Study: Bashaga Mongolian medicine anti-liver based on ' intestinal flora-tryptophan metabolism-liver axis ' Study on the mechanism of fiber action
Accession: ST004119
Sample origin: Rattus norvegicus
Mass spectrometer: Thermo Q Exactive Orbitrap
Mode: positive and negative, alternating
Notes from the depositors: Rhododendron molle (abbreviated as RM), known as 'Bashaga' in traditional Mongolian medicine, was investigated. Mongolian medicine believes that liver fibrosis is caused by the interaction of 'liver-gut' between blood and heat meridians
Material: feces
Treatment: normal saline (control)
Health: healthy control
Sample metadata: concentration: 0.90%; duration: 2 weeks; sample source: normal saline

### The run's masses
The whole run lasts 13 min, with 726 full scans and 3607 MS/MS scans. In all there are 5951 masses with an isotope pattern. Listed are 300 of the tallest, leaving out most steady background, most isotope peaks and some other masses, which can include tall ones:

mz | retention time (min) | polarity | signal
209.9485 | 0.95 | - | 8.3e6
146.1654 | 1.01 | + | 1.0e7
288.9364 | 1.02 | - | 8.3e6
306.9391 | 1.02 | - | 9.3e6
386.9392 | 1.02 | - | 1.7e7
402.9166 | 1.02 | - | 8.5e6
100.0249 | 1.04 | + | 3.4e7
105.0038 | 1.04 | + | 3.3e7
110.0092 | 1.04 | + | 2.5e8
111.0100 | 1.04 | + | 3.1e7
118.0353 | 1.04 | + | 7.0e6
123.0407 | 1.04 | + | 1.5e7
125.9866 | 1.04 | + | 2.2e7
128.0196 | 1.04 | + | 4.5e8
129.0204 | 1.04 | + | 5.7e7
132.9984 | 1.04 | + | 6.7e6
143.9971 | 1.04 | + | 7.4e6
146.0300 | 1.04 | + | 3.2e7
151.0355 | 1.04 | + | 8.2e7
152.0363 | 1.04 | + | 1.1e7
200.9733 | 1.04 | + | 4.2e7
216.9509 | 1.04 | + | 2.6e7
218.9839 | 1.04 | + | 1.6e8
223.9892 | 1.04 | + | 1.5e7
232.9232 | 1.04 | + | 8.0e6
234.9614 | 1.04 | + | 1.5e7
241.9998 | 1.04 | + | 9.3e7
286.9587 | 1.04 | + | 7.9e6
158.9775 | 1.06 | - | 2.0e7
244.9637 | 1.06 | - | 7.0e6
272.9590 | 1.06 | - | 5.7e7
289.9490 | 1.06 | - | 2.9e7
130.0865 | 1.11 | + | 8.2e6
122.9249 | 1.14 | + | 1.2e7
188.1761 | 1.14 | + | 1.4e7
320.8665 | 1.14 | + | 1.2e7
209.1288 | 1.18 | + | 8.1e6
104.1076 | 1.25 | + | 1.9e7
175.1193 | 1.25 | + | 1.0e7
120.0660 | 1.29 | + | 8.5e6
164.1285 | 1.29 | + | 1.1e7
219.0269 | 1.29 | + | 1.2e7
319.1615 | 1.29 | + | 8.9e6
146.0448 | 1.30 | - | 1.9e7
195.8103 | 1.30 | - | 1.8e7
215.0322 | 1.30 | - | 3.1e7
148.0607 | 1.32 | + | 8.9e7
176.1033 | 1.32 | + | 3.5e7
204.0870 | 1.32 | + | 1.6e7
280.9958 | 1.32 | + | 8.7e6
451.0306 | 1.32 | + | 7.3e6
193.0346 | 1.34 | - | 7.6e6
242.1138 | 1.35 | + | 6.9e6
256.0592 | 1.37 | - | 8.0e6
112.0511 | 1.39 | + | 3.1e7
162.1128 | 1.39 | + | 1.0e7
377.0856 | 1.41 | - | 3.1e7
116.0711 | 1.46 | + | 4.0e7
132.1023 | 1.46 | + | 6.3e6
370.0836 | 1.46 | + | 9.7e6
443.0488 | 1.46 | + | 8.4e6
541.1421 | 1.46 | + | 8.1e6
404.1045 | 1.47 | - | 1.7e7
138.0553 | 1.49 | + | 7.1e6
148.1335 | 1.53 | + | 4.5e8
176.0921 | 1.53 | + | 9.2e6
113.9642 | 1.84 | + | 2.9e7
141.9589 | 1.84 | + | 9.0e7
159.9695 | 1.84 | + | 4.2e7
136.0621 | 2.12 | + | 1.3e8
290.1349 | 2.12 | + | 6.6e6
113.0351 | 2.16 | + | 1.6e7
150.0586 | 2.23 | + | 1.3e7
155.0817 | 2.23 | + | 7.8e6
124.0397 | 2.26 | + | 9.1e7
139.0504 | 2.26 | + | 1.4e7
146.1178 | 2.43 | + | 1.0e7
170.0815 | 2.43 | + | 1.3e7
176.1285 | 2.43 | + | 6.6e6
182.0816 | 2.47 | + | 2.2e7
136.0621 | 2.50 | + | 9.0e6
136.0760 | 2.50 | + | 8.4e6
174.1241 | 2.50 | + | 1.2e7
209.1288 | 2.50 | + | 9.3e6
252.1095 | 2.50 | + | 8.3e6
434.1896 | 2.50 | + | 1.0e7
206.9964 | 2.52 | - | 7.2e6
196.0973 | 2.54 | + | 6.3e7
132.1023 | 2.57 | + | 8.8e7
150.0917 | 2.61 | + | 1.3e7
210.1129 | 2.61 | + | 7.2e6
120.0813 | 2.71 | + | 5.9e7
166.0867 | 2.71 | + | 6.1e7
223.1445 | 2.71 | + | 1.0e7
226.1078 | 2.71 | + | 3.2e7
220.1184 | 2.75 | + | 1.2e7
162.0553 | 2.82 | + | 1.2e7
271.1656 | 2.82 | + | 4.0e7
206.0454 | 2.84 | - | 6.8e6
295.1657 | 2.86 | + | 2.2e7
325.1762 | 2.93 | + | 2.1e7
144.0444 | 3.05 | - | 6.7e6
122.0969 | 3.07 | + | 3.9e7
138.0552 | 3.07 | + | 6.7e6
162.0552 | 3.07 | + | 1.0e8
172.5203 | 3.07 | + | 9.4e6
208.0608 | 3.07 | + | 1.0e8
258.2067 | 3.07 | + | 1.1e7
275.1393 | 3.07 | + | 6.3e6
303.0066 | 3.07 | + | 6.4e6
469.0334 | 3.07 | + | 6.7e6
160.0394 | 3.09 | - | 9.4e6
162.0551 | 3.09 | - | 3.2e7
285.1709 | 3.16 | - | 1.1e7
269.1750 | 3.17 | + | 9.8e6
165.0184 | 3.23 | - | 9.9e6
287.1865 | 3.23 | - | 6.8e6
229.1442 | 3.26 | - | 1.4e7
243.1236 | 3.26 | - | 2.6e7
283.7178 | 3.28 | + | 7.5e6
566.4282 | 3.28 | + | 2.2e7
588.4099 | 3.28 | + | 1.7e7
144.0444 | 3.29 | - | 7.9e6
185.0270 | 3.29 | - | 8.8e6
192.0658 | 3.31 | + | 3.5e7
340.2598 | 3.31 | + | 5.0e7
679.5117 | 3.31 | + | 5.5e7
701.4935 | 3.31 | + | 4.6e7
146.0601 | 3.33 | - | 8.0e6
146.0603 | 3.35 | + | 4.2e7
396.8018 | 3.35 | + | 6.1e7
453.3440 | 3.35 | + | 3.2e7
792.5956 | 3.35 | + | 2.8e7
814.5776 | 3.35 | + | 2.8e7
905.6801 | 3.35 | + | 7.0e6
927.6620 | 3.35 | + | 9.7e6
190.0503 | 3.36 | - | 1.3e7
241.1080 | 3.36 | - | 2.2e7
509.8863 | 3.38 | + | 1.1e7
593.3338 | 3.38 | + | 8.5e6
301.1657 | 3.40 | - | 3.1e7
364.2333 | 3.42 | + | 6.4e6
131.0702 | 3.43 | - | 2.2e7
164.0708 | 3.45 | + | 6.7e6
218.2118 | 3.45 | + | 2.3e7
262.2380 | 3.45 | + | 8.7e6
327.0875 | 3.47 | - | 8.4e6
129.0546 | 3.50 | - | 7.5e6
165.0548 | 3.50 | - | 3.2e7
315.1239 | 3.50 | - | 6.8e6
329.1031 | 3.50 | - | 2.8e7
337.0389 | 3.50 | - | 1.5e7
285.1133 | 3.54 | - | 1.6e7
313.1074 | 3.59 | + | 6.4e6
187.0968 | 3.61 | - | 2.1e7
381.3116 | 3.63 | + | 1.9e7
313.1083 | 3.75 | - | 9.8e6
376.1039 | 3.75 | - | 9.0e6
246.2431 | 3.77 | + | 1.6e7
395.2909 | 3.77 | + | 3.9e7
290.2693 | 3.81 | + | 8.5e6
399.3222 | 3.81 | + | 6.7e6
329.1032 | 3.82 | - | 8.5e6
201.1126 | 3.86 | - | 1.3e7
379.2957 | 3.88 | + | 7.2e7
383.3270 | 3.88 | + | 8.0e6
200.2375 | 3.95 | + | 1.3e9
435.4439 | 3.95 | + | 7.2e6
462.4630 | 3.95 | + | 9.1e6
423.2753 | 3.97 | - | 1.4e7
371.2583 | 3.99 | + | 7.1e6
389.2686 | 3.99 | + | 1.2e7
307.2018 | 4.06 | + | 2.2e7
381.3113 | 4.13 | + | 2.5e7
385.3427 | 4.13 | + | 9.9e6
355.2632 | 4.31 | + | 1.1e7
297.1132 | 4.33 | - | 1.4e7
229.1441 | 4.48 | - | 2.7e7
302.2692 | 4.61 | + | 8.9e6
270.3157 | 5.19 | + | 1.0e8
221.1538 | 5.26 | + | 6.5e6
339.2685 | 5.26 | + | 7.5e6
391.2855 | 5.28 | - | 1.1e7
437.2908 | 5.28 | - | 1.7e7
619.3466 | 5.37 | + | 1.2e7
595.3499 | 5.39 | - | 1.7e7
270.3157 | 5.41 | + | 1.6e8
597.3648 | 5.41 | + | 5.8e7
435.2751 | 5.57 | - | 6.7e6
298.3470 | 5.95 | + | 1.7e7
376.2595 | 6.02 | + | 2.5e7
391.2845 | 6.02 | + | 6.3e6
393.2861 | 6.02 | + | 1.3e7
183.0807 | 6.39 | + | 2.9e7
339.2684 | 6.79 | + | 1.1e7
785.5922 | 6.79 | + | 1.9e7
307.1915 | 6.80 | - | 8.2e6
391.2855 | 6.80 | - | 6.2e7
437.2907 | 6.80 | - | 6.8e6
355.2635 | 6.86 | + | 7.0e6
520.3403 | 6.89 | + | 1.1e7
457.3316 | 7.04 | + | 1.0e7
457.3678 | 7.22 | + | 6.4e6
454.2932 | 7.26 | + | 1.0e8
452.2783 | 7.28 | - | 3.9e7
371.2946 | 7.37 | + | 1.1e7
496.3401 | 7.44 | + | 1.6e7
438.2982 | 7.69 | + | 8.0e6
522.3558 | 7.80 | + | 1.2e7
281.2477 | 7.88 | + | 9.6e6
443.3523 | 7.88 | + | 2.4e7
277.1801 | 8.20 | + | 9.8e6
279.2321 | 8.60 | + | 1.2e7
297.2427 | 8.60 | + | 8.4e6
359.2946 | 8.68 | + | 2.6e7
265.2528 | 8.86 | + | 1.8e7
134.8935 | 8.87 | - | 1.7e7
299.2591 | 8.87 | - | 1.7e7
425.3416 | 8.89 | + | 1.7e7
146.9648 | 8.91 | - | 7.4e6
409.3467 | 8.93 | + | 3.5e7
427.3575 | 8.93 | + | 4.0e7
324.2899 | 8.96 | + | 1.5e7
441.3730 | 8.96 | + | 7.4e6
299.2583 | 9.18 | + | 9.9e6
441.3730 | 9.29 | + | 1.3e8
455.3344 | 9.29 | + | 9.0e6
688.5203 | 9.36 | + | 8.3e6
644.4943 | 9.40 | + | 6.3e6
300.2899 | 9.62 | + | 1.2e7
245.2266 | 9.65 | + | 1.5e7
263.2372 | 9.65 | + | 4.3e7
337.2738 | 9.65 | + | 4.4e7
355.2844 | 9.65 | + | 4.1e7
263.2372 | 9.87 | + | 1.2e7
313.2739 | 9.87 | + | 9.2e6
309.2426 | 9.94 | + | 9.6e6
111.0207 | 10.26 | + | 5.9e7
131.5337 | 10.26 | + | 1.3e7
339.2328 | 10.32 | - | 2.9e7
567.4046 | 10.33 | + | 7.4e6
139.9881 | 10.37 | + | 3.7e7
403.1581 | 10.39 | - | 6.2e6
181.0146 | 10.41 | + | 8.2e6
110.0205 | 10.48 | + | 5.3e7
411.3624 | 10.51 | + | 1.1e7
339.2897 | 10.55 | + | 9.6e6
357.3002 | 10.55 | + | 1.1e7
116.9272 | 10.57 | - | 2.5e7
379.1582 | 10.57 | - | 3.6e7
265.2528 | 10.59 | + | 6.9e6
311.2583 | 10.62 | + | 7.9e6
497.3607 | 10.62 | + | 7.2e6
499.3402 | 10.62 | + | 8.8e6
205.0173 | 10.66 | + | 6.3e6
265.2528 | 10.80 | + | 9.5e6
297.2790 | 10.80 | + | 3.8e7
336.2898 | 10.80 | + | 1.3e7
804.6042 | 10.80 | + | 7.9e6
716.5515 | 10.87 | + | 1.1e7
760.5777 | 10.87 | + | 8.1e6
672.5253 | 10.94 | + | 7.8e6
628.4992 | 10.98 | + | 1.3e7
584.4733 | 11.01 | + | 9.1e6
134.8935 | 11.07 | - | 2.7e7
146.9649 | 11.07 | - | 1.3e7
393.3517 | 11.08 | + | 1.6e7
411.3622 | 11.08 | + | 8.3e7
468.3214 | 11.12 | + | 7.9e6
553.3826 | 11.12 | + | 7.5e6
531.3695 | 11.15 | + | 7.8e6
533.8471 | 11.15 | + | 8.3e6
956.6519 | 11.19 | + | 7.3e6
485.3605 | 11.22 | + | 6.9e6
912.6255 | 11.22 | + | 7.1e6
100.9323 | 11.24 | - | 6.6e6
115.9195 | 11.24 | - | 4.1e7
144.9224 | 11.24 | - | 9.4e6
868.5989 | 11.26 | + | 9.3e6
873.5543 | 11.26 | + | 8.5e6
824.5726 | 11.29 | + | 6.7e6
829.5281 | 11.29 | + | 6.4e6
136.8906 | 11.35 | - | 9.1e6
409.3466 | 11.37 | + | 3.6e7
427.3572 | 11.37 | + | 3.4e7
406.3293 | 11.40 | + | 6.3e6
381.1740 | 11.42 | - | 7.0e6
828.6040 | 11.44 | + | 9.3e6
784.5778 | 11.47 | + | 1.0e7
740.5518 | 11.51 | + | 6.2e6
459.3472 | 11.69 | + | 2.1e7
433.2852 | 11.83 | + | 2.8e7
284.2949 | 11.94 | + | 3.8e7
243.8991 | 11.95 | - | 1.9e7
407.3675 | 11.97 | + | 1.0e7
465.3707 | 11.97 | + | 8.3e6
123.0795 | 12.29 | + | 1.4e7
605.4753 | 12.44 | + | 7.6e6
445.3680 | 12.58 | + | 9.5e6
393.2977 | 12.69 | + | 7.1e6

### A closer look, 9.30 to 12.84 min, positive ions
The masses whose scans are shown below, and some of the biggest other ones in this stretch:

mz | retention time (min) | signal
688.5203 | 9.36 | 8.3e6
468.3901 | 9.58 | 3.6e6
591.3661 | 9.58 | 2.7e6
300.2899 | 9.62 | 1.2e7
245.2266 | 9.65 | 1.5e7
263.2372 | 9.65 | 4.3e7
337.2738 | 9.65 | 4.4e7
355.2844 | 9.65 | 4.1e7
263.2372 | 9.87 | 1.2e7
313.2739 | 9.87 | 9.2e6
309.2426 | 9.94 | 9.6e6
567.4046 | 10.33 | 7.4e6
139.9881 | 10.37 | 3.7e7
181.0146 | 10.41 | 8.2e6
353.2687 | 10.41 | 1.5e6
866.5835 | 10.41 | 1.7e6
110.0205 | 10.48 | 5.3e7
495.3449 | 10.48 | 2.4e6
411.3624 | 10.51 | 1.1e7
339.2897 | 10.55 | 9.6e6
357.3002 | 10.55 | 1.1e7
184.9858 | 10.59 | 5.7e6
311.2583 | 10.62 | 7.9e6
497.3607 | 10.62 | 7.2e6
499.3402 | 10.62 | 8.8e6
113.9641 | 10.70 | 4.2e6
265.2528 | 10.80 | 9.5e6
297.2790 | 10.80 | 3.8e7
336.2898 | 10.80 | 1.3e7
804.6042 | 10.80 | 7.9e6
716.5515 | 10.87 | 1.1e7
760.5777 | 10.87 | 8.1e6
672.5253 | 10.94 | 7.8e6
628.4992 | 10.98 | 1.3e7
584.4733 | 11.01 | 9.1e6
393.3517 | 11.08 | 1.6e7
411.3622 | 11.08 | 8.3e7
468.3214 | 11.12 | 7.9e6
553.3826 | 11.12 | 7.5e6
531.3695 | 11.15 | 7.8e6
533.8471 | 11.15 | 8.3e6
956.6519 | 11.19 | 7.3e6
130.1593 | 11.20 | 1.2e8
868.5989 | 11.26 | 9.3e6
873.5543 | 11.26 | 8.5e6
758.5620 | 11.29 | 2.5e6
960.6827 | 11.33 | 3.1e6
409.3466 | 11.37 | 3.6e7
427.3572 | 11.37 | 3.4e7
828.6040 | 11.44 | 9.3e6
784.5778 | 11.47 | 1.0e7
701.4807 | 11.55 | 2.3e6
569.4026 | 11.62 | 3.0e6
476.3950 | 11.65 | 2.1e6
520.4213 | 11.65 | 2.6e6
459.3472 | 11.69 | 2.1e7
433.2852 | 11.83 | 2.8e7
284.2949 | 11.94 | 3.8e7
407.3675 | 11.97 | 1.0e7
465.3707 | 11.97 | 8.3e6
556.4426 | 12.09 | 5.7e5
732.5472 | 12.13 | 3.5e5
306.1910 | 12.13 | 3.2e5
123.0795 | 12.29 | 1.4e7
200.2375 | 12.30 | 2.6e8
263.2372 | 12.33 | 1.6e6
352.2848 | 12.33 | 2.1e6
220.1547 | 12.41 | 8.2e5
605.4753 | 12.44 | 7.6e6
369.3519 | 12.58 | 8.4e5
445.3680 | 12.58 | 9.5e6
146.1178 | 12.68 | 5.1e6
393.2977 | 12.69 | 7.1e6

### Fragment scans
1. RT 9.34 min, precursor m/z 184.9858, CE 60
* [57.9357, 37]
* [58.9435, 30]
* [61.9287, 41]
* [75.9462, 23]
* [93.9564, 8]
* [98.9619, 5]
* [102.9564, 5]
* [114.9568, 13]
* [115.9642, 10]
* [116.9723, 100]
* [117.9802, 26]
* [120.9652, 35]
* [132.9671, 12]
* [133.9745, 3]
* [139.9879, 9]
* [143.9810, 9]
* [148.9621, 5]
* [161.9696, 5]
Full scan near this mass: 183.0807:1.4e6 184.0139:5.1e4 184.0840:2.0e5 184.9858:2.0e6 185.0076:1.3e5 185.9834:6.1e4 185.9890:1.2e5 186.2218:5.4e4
Reads as inorganic or metal-containing ion. Estimated probability 0.80.

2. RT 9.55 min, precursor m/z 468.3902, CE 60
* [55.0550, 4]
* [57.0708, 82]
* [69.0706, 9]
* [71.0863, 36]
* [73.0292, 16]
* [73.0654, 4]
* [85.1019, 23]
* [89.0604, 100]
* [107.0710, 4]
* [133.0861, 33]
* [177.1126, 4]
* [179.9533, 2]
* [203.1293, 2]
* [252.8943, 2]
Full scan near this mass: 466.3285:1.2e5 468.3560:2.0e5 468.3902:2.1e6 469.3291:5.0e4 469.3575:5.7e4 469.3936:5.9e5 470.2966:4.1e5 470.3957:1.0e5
[M+NH4]+ of C24H50O7; a weak lead is Hexaethylene glycol monododecyl ether, CCCCCCCCCCCCOCCOCCOCCOCCOCCOCCO or something close to it. Estimated probability 0.54.
Assigned peaks:
  57.0708 = C4H9+
  69.0706 = C5H9+
  71.0863 = C5H11+
  73.0292 = C3H5O2+
  85.1019 = C6H13+

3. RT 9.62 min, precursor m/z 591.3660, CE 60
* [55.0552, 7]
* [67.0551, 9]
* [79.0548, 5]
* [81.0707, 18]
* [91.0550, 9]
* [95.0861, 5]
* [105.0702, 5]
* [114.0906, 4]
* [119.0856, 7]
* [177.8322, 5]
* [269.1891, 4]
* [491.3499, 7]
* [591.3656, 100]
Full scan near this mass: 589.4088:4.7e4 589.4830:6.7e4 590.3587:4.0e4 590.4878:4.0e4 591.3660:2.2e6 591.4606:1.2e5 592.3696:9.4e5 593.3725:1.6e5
Ion formula probably C35H52NaO6+. Another ion of the same compound would help confirm this. Estimated probability 0.86.
Assigned peaks:
  55.0552 = C4H7+
  67.0551 = C5H7+
  79.0548 = C6H7+
  81.0707 = C6H9+
  91.0550 = C7H7+
  95.0861 = C7H11+
  105.0702 = C8H9+
  119.0856 = C9H11+
  269.1891 = C17H26NaO+
  591.3656 = precursor

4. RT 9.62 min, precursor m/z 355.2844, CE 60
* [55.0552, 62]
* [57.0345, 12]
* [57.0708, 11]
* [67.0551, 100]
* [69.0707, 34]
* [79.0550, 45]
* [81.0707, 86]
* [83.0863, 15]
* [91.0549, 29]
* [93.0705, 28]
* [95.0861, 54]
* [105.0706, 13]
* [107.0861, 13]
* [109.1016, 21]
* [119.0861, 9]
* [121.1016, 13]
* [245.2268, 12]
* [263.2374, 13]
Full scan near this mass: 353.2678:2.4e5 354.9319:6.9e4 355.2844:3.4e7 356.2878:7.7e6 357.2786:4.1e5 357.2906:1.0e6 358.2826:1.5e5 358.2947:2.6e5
Ion C21H39O4+, likely [M+H]+ of C21H38O4; structure open. Estimated probability 0.96.
Assigned peaks:
  55.0552 = C4H7+
  57.0345 = C3H5O+
  57.0708 = C4H9+
  67.0551 = C5H7+
  69.0707 = C5H9+
  79.0550 = C6H7+
  81.0707 = C6H9+
  83.0863 = C6H11+
  91.0549 = C7H7+
  93.0705 = C7H9+
  95.0861 = C7H11+
  105.0706 = C8H9+
  107.0861 = C8H11+
  109.1016 = C8H13+
  119.0861 = C9H11+
  121.1016 = C9H13+
  245.2268 = C18H29+
  263.2374 = C18H31O+

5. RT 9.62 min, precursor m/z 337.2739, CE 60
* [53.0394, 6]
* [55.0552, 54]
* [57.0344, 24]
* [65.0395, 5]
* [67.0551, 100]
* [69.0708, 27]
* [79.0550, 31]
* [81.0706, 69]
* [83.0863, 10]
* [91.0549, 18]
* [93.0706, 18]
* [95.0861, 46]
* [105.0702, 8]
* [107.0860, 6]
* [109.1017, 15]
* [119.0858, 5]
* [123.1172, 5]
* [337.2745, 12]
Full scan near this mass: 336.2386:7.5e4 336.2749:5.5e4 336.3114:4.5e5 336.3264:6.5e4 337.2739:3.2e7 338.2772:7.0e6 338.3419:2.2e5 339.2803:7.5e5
Elutes with scan 4, and together they fit one molecule, C21H38O4, as [M+H]+ there and [M+H-H2O]+ here. A weak lead: MG 18:2, C21H38O4, [M+H-H2O]+. Estimated probability 0.70.
Assigned peaks:
  53.0394 = C4H5+
  55.0552 = C4H7+
  57.0344 = C3H5O+
  65.0395 = C5H5+
  67.0551 = C5H7+
  69.0708 = C5H9+
  79.0550 = C6H7+
  81.0706 = C6H9+
  83.0863 = C6H11+
  91.0549 = C7H7+
  93.0706 = C7H9+
  95.0861 = C7H11+
  105.0702 = C8H9+
  107.0860 = C8H11+
  109.1017 = C8H13+
  119.0858 = C9H11+
  123.1172 = C9H15+
  337.2745 = precursor

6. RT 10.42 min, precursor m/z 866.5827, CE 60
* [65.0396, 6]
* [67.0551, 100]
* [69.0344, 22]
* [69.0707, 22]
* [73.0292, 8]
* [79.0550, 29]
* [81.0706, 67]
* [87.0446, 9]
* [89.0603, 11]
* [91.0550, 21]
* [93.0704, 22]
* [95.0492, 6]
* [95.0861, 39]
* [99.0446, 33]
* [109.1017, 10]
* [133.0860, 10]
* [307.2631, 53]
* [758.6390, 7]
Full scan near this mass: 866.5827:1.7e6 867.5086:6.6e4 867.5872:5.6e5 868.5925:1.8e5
Ion formula probably C44H84NO15+. Estimated probability 0.60.
Assigned peaks:
  65.0396 = C5H5+
  67.0551 = C5H7+
  69.0344 = C4H5O+
  69.0707 = C5H9+
  73.0292 = C3H5O2+
  79.0550 = C6H7+
  81.0706 = C6H9+
  87.0446 = C4H7O2+
  89.0603 = C4H9O2+
  91.0550 = C7H7+
  93.0704 = C7H9+
  95.0492 = C6H7O+
  95.0861 = C7H11+
  99.0446 = C5H7O2+
  109.1017 = C8H13+
  133.0860 = C6H13O3+

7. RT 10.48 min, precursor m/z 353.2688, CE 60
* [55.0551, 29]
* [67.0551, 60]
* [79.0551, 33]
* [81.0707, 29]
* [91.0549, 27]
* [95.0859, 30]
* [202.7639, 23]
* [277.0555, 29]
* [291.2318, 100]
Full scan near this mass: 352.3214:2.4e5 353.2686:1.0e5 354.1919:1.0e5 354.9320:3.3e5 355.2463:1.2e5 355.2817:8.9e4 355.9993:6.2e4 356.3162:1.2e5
Ion formula probably C21H37O4+. Estimated probability 0.50.
Assigned peaks:
  55.0551 = C4H7+
  67.0551 = C5H7+
  79.0551 = C6H7+
  81.0707 = C6H9+
  91.0549 = C7H7+
  95.0859 = C7H11+

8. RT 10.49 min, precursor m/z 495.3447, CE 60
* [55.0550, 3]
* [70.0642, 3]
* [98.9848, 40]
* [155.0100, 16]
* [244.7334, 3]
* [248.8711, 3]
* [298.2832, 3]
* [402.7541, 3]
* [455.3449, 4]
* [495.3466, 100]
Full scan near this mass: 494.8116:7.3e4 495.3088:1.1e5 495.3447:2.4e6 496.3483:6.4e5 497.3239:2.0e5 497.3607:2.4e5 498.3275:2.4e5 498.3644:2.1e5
Ion formula probably C30H48NaO4+. This scan alone may not settle the call. Estimated probability 0.84.
Assigned peaks:
  55.0550 = C4H7+
  495.3466 = precursor

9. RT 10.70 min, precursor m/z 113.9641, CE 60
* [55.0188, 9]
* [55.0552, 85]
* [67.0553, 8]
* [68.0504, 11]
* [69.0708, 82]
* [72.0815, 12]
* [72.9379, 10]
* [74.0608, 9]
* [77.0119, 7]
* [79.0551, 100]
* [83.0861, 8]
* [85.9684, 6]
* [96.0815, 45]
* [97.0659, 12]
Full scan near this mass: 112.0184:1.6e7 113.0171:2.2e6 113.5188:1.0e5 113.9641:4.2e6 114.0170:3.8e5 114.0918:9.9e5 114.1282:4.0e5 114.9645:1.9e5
Unknown.

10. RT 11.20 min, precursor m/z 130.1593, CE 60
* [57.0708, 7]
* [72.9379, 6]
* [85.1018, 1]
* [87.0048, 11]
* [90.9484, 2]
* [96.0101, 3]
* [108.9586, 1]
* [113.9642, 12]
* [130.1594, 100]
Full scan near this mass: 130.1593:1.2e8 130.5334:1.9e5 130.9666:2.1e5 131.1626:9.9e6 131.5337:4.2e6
Ion formula C8H20N+; adduct and structure open. This scan alone may not settle the call.

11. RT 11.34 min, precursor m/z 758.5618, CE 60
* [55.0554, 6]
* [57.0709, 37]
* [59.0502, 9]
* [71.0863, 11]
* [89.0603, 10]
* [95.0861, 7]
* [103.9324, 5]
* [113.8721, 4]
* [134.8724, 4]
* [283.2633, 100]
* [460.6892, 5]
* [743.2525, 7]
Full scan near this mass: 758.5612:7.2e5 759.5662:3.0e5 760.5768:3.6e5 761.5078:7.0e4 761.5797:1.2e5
Fragments with one fitting formula: 95.0861 C7H11+, 89.0603 C4H9O2+, 71.0863 C5H11+.

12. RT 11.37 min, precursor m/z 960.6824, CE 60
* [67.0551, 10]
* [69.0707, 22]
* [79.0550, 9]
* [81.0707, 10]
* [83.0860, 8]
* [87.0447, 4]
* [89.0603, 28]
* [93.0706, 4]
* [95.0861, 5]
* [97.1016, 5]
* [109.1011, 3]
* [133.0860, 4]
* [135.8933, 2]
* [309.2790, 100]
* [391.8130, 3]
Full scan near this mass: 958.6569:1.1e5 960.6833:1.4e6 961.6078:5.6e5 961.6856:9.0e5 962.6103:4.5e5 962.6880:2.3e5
Fragments with one fitting formula: 97.1016 C7H13+, 95.0861 C7H11+, 89.0603 C4H9O2+, 83.0860 C6H11+, 81.0707 C6H9+, 79.0550 C6H7+, 69.0707 C5H9+, 67.0551 C5H7+. Often a marker: 89.0603 (polyethylene glycol unit); isomers are possible.

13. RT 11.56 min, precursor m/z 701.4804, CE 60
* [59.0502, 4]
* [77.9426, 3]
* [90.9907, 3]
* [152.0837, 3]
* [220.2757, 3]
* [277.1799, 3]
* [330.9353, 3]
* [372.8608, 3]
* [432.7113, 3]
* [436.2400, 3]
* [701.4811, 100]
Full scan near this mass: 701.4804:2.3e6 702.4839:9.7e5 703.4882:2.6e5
Ion formula C36H70NaO11+; adduct and structure open. Another ion of the same compound would help confirm this.

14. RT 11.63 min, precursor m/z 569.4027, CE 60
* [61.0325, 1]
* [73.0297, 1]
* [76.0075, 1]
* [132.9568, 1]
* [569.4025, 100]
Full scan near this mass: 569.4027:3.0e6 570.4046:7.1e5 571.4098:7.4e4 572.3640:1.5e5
Ion formula C30H58NaO8+; adduct and structure open. Another ion of the same compound would help confirm this.

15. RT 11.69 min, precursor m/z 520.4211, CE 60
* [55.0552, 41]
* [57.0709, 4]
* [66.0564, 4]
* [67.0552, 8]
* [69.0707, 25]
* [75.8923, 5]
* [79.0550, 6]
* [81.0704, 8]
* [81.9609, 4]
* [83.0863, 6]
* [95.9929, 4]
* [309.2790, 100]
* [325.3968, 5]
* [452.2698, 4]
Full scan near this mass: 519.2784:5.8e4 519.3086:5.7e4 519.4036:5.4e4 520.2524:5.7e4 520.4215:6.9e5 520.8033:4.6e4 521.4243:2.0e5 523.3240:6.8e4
Fragments with one fitting formula: 83.0863 C6H11+, 81.0704 C6H9+, 79.0550 C6H7+, 69.0707 C5H9+, 67.0552 C5H7+.

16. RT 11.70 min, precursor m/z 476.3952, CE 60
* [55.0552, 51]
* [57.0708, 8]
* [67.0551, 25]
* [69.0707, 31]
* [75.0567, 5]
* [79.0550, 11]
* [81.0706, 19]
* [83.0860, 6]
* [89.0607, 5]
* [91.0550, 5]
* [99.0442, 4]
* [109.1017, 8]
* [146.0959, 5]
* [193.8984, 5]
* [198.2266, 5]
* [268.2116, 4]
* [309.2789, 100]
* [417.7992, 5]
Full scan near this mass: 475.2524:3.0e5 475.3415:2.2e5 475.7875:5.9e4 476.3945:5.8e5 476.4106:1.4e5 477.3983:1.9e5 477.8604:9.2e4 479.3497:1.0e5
Fragments with one fitting formula: 109.1017 C8H13+, 91.0550 C7H7+, 83.0860 C6H11+, 81.0706 C6H9+, 79.0550 C6H7+, 69.0707 C5H9+, 67.0551 C5H7+.

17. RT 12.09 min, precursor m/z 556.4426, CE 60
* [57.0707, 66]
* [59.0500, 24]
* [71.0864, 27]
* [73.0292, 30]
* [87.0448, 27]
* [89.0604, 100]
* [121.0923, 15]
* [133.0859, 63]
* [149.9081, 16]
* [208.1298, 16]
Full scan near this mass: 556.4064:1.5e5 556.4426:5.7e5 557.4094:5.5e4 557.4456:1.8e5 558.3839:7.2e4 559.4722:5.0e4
Likely Octaethylene glycol monododecyl ether, CCCCCCCCCCCCOCCOCCOCCOCCOCCOCCOCCOCCO or a close isomer (C28H58O9, [M+NH4]+). Estimated probability 0.70. Likely class: Organooxygen compounds.
Assigned peaks:
  57.0707 = C4H9+
  59.0500 = C3H7O+
  71.0864 = C5H11+
  73.0292 = C3H5O2+
  87.0448 = C4H7O2+
  89.0604 = C4H9O2+
  133.0859 = C6H13O3+

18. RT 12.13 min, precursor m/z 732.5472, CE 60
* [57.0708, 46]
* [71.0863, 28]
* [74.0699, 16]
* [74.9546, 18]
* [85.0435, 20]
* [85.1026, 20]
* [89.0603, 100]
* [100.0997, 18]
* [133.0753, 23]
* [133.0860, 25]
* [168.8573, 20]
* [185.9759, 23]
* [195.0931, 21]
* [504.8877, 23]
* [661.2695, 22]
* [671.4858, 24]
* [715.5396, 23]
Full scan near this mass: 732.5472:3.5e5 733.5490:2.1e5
Ion formula C36H78NO13+; adduct and structure open. Estimated probability 0.97.
Assigned peaks:
  57.0708 = C4H9+
  71.0863 = C5H11+
  85.1026 = C6H13+
  89.0603 = C4H9O2+
  133.0860 = C6H13O3+

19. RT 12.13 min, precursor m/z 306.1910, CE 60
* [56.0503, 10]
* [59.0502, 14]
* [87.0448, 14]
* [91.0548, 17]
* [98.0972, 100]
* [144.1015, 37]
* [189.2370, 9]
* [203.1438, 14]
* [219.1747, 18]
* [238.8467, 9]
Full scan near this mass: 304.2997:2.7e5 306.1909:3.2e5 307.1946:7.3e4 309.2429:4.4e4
Ion C14H28NO6+, likely [M+H]+ of C14H27NO6; structure open. Estimated probability 0.87.
Assigned peaks:
  56.0503 = C3H6N+
  59.0502 = C3H7O+
  87.0448 = C4H7O2+
  91.0548 = C7H7+
  98.0972 = C6H12N+

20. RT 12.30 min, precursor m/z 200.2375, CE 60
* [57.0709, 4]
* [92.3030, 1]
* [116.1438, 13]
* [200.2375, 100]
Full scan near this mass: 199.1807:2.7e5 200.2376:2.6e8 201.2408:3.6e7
Ion formula C13H30N+; adduct and structure open. This scan alone may not settle the call. Estimated probability 0.97.
Assigned peaks:
  57.0709 = C4H9+
  116.1438 = C7H18N+
  200.2375 = precursor

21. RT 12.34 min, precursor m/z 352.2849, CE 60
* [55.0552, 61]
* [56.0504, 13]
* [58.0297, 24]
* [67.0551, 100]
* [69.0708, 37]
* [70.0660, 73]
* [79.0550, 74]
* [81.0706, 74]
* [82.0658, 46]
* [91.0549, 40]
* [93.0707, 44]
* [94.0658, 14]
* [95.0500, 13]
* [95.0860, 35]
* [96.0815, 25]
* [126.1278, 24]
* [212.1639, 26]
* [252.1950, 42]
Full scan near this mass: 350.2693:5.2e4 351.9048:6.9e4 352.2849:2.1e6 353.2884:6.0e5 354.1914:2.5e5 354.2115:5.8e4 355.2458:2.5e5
Ion formula C21H38NO3+; adduct and structure open. Estimated probability 1.00.
Assigned peaks:
  55.0552 = C4H7+
  56.0504 = C3H6N+
  58.0297 = C2H4NO+
  67.0551 = C5H7+
  69.0708 = C5H9+
  70.0660 = C4H8N+
  79.0550 = C6H7+
  81.0706 = C6H9+
  82.0658 = C5H8N+
  91.0549 = C7H7+
  93.0707 = C7H9+
  94.0658 = C6H8N+
  95.0500 = C6H7O+
  95.0860 = C7H11+
  96.0815 = C6H10N+
  126.1278 = C8H16N+

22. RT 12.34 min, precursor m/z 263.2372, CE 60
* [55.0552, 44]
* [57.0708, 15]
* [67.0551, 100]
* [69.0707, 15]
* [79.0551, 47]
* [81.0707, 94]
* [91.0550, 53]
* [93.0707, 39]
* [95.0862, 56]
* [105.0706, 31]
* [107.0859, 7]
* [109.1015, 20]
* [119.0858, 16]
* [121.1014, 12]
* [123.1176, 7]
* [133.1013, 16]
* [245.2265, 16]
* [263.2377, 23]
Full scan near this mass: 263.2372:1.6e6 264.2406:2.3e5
Ion formula C18H31O+; adduct and structure open. Estimated probability 1.00. Likely class: Fatty Acyls.
Assigned peaks:
  55.0552 = C4H7+
  57.0708 = C4H9+
  67.0551 = C5H7+
  69.0707 = C5H9+
  79.0551 = C6H7+
  81.0707 = C6H9+
  91.0550 = C7H7+
  93.0707 = C7H9+
  95.0862 = C7H11+
  105.0706 = C8H9+
  107.0859 = C8H11+
  109.1015 = C8H13+
  119.0858 = C9H11+
  121.1014 = C9H13+
  123.1176 = C9H15+
  133.1013 = C10H13+
  263.2377 = precursor

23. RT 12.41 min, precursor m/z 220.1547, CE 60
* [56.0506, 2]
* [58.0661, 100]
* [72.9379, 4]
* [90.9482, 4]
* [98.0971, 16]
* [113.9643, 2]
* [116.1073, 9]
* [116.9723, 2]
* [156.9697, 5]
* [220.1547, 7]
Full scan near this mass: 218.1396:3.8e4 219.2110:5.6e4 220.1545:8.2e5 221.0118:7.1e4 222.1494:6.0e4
Ion formula C10H22NO4+; adduct and structure open. Estimated probability 0.99.
Assigned peaks:
  58.0661 = C3H8N+
  98.0971 = C6H12N+
  116.1073 = C6H14NO+
  220.1547 = precursor

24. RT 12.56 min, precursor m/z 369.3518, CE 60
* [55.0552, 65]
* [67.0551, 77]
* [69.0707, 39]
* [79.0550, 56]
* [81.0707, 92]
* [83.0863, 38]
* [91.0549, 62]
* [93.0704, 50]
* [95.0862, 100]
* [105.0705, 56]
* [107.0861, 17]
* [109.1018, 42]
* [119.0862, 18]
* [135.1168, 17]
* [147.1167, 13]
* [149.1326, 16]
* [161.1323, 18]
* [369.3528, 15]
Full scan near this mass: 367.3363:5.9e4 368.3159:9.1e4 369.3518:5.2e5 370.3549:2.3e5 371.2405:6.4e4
Ion formula C27H45+; adduct and structure open. Estimated probability 0.98.
Assigned peaks:
  55.0552 = C4H7+
  67.0551 = C5H7+
  69.0707 = C5H9+
  79.0550 = C6H7+
  81.0707 = C6H9+
  83.0863 = C6H11+
  91.0549 = C7H7+
  93.0704 = C7H9+
  95.0862 = C7H11+
  105.0705 = C8H9+
  107.0861 = C8H11+
  109.1018 = C8H13+
  119.0862 = C9H11+
  135.1168 = C10H15+
  147.1167 = C11H15+
  149.1326 = C11H17+
  369.3528 = precursor

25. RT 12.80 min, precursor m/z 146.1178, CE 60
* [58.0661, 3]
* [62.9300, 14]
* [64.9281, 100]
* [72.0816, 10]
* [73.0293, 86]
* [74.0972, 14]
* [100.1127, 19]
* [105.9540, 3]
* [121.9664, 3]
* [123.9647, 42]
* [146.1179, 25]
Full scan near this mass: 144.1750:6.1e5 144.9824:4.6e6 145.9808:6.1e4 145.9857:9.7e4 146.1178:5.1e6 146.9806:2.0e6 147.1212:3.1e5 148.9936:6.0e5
Ion formula C7H16NO2+; adduct and structure open. Much of the strong signal is not assigned to this ion.

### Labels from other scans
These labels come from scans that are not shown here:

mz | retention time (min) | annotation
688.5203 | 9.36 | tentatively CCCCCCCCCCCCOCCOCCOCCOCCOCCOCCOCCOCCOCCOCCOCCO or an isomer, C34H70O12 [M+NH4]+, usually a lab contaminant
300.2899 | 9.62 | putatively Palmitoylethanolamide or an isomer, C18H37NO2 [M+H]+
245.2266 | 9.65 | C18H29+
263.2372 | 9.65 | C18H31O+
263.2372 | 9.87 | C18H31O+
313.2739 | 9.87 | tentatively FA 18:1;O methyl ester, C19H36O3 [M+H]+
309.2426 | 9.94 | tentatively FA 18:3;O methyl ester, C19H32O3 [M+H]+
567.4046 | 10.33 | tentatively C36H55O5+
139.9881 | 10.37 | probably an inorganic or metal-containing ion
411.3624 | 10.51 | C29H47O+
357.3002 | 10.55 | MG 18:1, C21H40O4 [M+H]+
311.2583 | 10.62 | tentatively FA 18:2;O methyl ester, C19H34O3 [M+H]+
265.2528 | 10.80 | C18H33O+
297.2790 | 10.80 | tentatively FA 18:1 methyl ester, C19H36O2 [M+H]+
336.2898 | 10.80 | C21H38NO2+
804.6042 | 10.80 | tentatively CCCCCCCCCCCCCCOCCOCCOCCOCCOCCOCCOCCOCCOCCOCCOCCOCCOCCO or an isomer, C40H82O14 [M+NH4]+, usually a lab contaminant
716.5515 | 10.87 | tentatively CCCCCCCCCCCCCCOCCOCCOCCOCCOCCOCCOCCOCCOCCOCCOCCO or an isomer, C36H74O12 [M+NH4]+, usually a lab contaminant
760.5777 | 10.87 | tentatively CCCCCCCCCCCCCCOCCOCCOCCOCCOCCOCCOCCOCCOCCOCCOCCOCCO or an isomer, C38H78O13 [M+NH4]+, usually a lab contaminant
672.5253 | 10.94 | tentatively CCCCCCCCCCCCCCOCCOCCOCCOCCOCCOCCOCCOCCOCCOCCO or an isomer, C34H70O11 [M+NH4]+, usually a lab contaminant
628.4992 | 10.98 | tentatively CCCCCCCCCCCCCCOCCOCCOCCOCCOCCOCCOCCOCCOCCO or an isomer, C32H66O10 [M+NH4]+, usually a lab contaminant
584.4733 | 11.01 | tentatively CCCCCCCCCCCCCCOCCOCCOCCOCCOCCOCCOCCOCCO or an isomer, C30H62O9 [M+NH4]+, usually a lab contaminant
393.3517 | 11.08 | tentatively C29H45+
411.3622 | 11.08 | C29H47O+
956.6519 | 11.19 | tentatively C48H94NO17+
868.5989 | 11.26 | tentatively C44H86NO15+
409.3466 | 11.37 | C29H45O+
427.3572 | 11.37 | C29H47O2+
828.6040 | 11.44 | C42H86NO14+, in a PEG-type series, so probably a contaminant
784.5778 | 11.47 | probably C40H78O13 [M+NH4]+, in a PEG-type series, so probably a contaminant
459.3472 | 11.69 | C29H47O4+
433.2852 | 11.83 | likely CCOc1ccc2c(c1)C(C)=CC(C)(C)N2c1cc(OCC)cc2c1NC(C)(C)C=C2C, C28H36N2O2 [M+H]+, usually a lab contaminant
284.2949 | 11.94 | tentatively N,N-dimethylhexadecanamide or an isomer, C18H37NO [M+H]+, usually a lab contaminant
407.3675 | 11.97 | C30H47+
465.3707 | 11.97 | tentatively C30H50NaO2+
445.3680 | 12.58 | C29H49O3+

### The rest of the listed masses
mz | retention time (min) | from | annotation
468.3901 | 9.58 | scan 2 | tentatively Hexaethylene glycol monododecyl ether or an isomer, C24H50O7 [M+NH4]+, usually a lab contaminant
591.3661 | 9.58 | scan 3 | tentatively C35H52NaO6+
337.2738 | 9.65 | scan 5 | tentatively MG 18:2, C21H38O4 [M+H-H2O]+
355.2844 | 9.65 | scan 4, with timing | probably [M+H]+ of the molecule that gives 337.2738 (tentatively MG 18:2)
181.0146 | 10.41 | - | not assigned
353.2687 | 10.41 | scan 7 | tentatively C21H37O4+
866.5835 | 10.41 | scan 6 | tentatively C44H84NO15+
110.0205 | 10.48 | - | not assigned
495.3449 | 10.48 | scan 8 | tentatively C30H48NaO4+
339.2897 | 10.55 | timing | probably [M+H-H2O]+ of the molecule that gives 357.3002 (MG 18:1)
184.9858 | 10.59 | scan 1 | probably an inorganic or metal-containing ion
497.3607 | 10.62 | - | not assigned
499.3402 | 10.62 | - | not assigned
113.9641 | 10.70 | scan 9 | not assigned
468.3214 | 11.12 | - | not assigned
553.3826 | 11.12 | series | likely a PEG-type polymer or detergent, one of a series 44.026 Da apart in neutral mass
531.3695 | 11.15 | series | likely a PEG-type polymer or detergent, one of a series 44.026 Da apart in neutral mass
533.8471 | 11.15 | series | likely a PEG-type polymer or detergent, one of a series 44.026 Da apart in neutral mass
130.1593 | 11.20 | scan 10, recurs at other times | probably C8H20N+ (perhaps background, or a peak's tail)
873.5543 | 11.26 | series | likely a PEG-type polymer or detergent, one of a series 44.026 Da apart in neutral mass
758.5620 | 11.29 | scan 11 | not assigned
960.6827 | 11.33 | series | likely a PEG-type polymer or detergent, one of a series 44.026 Da apart in neutral mass
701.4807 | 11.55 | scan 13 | probably C36H70NaO11+, in a PEG-type series, so probably a contaminant
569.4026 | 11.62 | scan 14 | probably C30H58NaO8+, in a PEG-type series, so probably a contaminant
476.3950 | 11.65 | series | likely a PEG-type polymer or detergent, one of a series 44.026 Da apart in neutral mass
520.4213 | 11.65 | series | likely a PEG-type polymer or detergent, one of a series 44.026 Da apart in neutral mass
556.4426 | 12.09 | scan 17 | likely Octaethylene glycol monododecyl ether or an isomer, C28H58O9 [M+NH4]+, usually a lab contaminant
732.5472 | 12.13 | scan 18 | C36H78NO13+
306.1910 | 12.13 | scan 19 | probably C14H27NO6 [M+H]+
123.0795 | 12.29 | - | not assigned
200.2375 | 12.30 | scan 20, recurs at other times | probably C13H30N+ (perhaps background, or a peak's tail)
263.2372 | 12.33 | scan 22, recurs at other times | C18H31O+ (perhaps background, or a peak's tail)
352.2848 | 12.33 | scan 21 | C21H38NO3+
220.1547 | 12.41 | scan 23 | C10H22NO4+
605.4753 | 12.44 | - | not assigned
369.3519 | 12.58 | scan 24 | C27H45+
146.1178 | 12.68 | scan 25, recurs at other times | probably C7H16NO2+ (the spectrum may be mixed) (perhaps background, or a peak's tail)
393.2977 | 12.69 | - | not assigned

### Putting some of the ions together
- At 9.65 min, 2 masses probably come from one molecule, tentatively MG 18:2 (C21H38O4): 337.2738 [M+H-H2O]+ and 355.2844 [M+H]+.
- At 10.55 min, 2 masses probably come from one molecule, MG 18:1 (C21H40O4): 357.3002 [M+H]+ and 339.2897 [M+H-H2O]+.